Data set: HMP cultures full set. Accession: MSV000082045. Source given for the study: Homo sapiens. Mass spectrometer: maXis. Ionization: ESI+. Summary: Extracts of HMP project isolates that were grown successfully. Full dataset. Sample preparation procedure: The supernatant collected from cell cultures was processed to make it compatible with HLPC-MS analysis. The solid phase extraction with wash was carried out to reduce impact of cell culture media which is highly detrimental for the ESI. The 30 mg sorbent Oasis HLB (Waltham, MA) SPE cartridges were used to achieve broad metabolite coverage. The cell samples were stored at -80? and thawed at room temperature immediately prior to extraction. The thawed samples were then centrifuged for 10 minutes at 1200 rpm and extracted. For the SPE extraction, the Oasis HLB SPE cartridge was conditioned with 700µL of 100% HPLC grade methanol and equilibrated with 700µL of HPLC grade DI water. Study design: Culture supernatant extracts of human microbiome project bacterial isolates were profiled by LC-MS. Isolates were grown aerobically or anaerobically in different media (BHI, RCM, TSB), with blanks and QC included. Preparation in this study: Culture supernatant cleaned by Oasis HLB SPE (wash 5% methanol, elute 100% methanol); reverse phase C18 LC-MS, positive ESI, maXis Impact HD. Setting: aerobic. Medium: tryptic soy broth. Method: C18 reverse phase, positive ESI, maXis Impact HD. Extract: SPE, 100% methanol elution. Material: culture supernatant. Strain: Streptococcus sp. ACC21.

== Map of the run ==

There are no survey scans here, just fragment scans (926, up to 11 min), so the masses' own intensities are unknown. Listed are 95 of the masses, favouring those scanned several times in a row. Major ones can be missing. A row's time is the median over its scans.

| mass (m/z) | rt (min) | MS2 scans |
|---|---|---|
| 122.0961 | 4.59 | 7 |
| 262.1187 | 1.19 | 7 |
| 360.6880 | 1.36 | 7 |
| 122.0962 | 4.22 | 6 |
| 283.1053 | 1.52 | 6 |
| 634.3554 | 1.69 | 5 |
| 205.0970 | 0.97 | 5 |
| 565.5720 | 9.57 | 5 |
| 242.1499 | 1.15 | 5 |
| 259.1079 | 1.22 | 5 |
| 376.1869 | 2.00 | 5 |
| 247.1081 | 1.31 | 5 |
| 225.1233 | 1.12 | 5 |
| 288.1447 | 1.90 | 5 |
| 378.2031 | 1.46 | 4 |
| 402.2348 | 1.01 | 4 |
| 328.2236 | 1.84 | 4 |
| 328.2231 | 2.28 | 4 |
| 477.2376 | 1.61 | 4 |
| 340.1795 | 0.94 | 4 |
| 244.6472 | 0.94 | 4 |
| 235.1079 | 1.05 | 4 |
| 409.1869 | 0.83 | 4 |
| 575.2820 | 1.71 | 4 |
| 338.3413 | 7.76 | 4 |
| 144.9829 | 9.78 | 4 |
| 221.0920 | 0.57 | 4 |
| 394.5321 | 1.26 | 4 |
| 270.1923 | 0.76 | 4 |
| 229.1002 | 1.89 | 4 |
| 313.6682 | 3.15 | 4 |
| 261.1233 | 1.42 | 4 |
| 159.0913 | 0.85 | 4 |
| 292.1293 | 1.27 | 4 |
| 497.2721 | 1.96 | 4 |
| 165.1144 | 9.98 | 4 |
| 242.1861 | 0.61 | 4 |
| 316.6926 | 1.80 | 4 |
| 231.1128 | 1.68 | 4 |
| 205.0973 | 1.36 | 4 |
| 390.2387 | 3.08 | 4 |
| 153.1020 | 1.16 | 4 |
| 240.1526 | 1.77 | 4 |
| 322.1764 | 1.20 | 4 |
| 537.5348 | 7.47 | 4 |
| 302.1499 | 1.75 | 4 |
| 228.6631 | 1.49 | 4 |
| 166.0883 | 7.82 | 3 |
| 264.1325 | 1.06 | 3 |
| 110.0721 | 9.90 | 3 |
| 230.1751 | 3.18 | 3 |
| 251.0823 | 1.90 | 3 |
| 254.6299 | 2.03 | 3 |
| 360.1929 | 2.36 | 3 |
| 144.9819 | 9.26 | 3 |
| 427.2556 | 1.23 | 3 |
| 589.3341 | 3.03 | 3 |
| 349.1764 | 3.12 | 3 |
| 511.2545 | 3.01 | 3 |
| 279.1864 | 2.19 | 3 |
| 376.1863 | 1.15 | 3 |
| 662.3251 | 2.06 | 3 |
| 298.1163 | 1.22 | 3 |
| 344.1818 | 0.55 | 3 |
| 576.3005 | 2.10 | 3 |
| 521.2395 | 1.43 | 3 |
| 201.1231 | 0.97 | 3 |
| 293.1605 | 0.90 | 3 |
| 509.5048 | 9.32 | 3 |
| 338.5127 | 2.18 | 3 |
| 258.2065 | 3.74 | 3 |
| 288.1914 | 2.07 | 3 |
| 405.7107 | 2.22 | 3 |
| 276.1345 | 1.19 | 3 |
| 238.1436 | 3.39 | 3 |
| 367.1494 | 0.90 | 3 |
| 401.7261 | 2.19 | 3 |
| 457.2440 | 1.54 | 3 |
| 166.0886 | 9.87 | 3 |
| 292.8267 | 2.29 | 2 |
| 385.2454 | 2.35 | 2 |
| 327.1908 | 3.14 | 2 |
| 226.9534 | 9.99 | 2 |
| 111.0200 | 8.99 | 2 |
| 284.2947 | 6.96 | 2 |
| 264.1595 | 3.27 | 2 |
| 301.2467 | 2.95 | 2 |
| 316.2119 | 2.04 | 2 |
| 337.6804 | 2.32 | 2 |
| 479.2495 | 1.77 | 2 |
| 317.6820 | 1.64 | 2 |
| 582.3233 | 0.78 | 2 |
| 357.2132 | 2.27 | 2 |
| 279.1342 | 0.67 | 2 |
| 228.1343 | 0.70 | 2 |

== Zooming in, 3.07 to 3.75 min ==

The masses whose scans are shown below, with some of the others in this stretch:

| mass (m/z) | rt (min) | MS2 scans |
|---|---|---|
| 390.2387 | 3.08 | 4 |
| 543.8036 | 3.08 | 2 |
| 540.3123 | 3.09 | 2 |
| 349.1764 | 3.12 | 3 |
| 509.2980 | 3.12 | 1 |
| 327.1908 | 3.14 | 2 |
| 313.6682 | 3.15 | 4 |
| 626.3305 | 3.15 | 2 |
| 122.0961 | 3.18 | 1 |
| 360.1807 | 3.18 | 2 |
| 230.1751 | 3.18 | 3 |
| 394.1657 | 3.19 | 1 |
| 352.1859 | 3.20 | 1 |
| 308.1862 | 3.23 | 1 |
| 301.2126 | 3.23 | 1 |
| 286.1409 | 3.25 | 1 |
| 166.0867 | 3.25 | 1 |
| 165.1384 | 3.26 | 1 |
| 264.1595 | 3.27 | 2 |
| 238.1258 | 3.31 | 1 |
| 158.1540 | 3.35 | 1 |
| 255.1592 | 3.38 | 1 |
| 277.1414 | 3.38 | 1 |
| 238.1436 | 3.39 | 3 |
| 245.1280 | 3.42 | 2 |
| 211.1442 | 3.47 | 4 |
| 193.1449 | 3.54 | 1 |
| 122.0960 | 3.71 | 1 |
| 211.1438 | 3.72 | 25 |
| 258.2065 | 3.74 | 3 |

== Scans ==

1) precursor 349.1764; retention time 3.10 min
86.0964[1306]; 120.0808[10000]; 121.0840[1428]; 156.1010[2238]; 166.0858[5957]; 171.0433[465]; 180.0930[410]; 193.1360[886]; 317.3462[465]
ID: C18H25N2O5+; most likely C18H24N2O5 as [M+H]+. No structure assigned. Likely class: Carboxylic acids and derivatives.
Fragment ions: 86.0964 = C5H12N+; 120.0808 = C8H10N+; 156.1010 = C8H14NO2+ loss of C10H11NO3; 166.0858 = C9H12NO2+ loss of C9H13NO3; 171.0433 = C11H7O2+ loss of C7H18N2O3

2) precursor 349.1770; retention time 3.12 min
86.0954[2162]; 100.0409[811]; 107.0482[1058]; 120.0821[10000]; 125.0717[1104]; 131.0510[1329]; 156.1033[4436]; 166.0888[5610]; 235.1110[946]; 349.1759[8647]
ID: Ion formula probably C18H25N2O5+.

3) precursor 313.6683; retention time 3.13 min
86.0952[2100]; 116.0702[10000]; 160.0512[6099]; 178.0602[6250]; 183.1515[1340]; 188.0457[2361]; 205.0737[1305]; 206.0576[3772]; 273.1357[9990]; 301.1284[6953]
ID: Fragments with one fitting formula: 86.0952 C5H12N+. Commonly read as 86.0952 (leucine or isoleucine immonium), though other structures fit. No confident formula. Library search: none.

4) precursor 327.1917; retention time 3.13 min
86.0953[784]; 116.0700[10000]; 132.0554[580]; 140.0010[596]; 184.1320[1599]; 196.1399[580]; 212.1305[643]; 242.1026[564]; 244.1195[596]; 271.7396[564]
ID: C16H27N2O5+; most likely C16H26N2O5 as [M+H]+. No structure assigned. This scan alone may not settle the call.
Fragment ions: 86.0953 = C5H12N+; 116.0700 = C5H10NO2+; 184.1320 = C10H18NO2+ loss of C6H9NO3; 242.1026 = C11H16NO5+ loss of C5H11N

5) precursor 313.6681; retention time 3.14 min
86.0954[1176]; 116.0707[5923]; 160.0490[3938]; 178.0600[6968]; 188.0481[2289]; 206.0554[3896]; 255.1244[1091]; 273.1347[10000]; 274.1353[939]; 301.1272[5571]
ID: Fragments with one fitting formula: 86.0954 C5H12N+. No confident formula. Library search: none.

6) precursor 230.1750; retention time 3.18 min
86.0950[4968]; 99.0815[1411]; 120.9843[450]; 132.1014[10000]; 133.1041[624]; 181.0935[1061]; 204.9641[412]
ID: C12H24NO3+; most likely C12H23NO3 as [M+H]+. No structure assigned. Likely class: Carboxylic acids and derivatives. This scan alone may not settle the call.
Fragment ions: 86.0950 = C5H12N+ loss of C7H12O3; 132.1014 = C6H14NO2+ loss of C6H10O

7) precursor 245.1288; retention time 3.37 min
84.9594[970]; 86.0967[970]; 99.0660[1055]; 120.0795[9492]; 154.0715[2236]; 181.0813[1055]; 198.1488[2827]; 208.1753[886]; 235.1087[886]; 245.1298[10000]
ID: Candidate ion formulas, none certain: C14H17N2O2+ 0.72. Assuming C14H17N2O2+: fragments: 120.0795 C8H10N+, 86.0967 C5H12N+. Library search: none.

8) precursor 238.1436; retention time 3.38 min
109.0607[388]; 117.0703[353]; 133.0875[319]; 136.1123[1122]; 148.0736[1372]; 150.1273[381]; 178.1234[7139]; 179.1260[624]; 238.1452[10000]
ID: Fragments with one fitting formula: 150.1273 C10H16N+, 136.1123 C9H14N+. No confident formula. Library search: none.

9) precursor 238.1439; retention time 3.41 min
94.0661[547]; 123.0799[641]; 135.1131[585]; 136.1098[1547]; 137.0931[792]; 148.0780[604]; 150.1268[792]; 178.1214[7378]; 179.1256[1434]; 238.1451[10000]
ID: Neutral losses: C2H4O2 to 178.1214. Fragments with one fitting formula: 150.1268 C10H16N+. No confident formula. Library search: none.

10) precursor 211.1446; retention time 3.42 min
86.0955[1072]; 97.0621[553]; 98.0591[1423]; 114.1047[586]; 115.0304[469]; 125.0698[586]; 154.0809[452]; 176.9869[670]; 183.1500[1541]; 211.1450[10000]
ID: C11H19N2O2+; most likely C11H18N2O2 as [M+H]+. No structure assigned.

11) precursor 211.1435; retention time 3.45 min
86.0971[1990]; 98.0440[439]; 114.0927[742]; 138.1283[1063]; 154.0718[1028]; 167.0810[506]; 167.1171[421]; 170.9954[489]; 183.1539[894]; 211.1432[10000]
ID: [M+H]+ of C11H18N2O2; a weak lead is Cyclo(proline-leucine), CC(C)CC1NC(=O)C2CCCN2C1=O or something close to it.

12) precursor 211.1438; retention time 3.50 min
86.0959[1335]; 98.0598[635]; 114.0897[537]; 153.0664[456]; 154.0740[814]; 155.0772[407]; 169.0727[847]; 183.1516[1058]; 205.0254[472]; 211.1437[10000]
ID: [M+H]+ of C11H18N2O2; a weak lead is Cyclo(proline-leucine), CC(C)CC1NC(=O)C2CCCN2C1=O or something close to it. Likely class: Carboxylic acids and derivatives.
Structure candidates for C11H18N2O2 [M+H]+, most likely first: Cyclo(proline-leucine), CC(C)CC1NC(=O)C2CCCN2C1=O 43%; CCCCC1NC(=O)C2CCCN2C1=O 4%; other 53%
Fragment ions: 86.0959 = C5H12N+ loss of C6H7NO2; 98.0598 = C5H8NO+ loss of C6H11NO; 114.0897 = C6H12NO+ loss of C5H7NO; 153.0664 = C7H9N2O2+ loss of C4H10; 154.0740 = C7H10N2O2+•; 211.1437 = C11H19N2O2+ (precursor)

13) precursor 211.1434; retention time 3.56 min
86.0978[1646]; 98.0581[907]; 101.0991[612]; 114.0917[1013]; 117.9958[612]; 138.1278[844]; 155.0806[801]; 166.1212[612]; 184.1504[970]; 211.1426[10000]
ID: C11H19N2O2+; most likely C11H18N2O2 as [M+H]+. No structure assigned.

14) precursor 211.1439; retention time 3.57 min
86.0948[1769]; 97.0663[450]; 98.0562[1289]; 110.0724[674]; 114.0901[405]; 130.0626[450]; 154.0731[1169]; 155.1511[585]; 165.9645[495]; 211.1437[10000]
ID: Composition C11H19N2O2+; not identified further.

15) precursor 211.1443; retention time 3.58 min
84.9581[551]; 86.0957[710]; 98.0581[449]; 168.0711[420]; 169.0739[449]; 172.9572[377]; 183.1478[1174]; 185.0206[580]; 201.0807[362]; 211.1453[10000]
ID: Neutral losses: CO to 183.1478. Fragments with one fitting formula: 86.0957 C5H12N+. Commonly read as 86.0957 (leucine or isoleucine immonium), though other structures fit. No confident formula. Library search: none.

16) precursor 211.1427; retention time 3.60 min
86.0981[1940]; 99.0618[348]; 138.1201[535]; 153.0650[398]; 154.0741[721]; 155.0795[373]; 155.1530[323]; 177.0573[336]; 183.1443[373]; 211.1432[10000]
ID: Composition C11H19N2O2+; not identified further. This scan alone may not settle the call.

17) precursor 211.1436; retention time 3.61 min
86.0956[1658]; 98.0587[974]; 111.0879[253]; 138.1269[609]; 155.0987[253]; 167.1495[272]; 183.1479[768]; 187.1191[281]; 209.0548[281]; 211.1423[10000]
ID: C11H19N2O2+; most likely C11H18N2O2 as [M+H]+. No structure assigned.

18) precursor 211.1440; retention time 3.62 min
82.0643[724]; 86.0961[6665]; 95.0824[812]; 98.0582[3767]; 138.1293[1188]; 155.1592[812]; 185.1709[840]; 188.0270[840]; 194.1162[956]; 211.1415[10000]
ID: C11H19N2O2+; most likely C11H18N2O2 as [M+H]+. No structure assigned.

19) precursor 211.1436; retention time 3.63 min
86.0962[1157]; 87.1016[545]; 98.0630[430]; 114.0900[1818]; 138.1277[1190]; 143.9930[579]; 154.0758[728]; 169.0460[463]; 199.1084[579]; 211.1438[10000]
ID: [M+H]+ of C11H18N2O2; a weak lead is Cyclo(proline-leucine), CC(C)CC1NC(=O)C2CCCN2C1=O or something close to it.

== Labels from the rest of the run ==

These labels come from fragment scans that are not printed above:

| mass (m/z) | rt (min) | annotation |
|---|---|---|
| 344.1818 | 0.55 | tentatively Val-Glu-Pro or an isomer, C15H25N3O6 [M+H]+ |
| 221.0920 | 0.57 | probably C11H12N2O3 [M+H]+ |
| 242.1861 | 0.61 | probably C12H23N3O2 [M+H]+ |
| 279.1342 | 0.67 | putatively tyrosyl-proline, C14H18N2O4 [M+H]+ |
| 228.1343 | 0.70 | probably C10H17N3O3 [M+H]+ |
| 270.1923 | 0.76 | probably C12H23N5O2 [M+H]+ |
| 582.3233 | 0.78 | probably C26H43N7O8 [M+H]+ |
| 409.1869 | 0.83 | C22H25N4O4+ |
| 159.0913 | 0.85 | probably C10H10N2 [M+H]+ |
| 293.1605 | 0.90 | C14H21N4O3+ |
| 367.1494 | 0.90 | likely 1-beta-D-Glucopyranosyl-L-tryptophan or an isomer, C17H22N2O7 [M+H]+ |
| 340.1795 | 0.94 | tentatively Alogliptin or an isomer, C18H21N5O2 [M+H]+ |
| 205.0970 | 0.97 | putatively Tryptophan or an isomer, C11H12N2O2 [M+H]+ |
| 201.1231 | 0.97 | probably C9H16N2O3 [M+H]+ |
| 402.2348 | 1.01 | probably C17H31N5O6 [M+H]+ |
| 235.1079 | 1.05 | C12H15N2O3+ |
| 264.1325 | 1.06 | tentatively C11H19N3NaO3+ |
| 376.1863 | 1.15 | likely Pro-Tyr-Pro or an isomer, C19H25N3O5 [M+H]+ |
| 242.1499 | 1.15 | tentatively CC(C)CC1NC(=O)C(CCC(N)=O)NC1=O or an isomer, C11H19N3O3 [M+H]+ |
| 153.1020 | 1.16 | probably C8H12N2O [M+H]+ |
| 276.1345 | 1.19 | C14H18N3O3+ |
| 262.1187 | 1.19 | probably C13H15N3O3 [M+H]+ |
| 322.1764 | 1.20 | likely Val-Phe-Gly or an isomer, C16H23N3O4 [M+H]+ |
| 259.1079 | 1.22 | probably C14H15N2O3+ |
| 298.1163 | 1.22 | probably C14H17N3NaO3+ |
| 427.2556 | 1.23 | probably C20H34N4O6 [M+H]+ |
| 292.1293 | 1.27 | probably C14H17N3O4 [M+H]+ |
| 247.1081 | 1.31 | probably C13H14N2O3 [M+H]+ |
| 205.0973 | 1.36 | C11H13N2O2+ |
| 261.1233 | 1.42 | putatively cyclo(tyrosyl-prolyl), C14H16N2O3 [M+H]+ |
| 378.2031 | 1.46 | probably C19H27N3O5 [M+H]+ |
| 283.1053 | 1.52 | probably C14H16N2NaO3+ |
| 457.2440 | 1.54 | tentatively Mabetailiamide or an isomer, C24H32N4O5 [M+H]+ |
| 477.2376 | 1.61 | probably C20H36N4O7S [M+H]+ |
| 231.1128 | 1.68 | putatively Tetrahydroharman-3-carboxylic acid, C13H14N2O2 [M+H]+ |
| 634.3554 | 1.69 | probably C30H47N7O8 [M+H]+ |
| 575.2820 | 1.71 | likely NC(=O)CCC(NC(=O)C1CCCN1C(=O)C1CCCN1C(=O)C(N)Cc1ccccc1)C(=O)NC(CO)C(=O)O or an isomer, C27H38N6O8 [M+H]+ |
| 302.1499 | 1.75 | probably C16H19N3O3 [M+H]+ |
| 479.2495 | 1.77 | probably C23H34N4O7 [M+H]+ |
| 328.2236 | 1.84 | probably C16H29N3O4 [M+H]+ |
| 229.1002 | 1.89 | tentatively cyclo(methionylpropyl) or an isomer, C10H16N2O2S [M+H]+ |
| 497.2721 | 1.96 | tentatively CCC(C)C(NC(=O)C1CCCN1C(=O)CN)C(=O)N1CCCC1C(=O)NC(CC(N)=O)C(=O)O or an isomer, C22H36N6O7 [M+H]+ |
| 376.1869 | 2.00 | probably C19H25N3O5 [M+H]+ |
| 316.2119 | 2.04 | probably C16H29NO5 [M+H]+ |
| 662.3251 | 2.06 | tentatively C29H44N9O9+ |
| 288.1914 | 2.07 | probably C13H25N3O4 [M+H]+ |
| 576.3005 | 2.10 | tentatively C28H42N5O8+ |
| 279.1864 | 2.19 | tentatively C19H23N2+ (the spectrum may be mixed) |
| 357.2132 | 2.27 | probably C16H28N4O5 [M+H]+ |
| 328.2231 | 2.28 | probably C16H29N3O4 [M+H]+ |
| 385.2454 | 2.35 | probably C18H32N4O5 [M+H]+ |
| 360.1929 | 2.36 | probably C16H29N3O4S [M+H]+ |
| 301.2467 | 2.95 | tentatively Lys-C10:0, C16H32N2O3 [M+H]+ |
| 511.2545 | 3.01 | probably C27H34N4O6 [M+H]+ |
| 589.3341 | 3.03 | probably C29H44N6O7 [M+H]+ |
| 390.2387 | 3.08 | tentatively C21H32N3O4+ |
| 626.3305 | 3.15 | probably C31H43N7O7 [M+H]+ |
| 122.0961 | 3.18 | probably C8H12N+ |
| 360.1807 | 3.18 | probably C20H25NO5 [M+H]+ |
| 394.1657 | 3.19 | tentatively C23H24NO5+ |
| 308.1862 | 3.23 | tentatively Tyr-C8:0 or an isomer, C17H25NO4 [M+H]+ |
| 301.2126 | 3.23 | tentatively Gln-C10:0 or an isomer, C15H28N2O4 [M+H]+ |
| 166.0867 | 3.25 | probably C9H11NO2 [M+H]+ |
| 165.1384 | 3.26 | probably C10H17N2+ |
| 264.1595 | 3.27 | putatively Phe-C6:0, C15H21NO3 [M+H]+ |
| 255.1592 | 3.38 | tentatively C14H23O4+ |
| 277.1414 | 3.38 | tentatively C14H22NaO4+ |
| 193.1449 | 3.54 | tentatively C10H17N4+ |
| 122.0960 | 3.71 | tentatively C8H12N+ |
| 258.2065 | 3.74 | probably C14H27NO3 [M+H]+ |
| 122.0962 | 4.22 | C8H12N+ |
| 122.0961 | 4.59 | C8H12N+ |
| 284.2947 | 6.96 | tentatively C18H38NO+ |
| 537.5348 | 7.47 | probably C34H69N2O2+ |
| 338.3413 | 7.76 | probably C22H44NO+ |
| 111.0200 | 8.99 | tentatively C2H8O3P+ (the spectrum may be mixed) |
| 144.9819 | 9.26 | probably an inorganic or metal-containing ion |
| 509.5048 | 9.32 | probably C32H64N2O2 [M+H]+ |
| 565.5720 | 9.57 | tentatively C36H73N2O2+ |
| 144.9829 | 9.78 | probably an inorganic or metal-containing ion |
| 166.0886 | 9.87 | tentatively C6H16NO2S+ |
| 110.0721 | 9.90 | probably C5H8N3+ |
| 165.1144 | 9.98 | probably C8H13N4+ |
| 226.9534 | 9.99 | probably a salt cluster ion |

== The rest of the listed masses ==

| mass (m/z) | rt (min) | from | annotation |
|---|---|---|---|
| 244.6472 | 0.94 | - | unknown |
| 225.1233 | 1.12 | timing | probably [M+H-NH3]+ of the molecule that gives 242.1499 (tentatively CC(C)CC1NC(=O)C(CCC(N)=O)NC1=O or an isomer) |
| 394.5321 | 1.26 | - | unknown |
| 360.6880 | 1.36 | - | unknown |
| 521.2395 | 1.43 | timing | probably [2M+H]+ of the molecule that gives 261.1233 (putatively cyclo(tyrosyl-prolyl)) |
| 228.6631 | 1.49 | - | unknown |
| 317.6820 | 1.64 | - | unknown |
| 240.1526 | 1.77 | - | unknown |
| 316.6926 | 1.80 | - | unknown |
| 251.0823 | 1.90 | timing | probably [M+Na]+ of the molecule that gives 229.1002 (tentatively cyclo(methionylpropyl) or an isomer) |
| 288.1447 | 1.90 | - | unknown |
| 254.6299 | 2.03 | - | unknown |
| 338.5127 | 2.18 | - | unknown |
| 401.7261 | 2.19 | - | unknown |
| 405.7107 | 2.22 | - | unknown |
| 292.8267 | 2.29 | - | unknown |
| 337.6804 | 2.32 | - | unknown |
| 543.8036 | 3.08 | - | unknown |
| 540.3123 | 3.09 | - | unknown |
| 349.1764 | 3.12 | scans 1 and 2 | probably C18H24N2O5 [M+H]+ |
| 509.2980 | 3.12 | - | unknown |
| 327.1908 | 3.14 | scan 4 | probably C16H26N2O5 [M+H]+ |
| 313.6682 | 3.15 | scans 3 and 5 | unknown |
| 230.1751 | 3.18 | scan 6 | probably C12H23NO3 [M+H]+ |
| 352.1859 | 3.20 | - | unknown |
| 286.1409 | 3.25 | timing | probably [M+Na]+ of the molecule that gives 264.1595 (putatively Phe-C6:0) |
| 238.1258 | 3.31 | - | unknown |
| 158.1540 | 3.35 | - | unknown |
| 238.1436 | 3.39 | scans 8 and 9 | unknown |
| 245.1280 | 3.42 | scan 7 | unknown |
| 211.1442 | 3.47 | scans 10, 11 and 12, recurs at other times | tentatively Cyclo(proline-leucine) or an isomer, C11H18N2O2 [M+H]+ (perhaps background, or a peak's tail) |
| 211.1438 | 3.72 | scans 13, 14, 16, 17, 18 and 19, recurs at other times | tentatively Cyclo(proline-leucine) or an isomer, C11H18N2O2 [M+H]+ (perhaps background, or a peak's tail) |
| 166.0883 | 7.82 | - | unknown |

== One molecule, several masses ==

- At 1.15 min, 2 masses probably come from one molecule, tentatively CC(C)CC1NC(=O)C(CCC(N)=O)NC1=O or an isomer (C11H19N3O3): 242.1499 [M+H]+ and 225.1233 [M+H-NH3]+.
- At 1.42 min, 2 masses probably come from one molecule, putatively cyclo(tyrosyl-prolyl) (C14H16N2O3): 261.1233 [M+H]+ and 521.2395 [2M+H]+.
- At 1.89 min, 2 masses probably come from one molecule, tentatively cyclo(methionylpropyl) or an isomer (C10H16N2O2S): 229.1002 [M+H]+ and 251.0823 [M+Na]+.
- At 3.27 min, 2 masses probably come from one molecule, putatively Phe-C6:0 (C15H21NO3): 264.1595 [M+H]+ and 286.1409 [M+Na]+.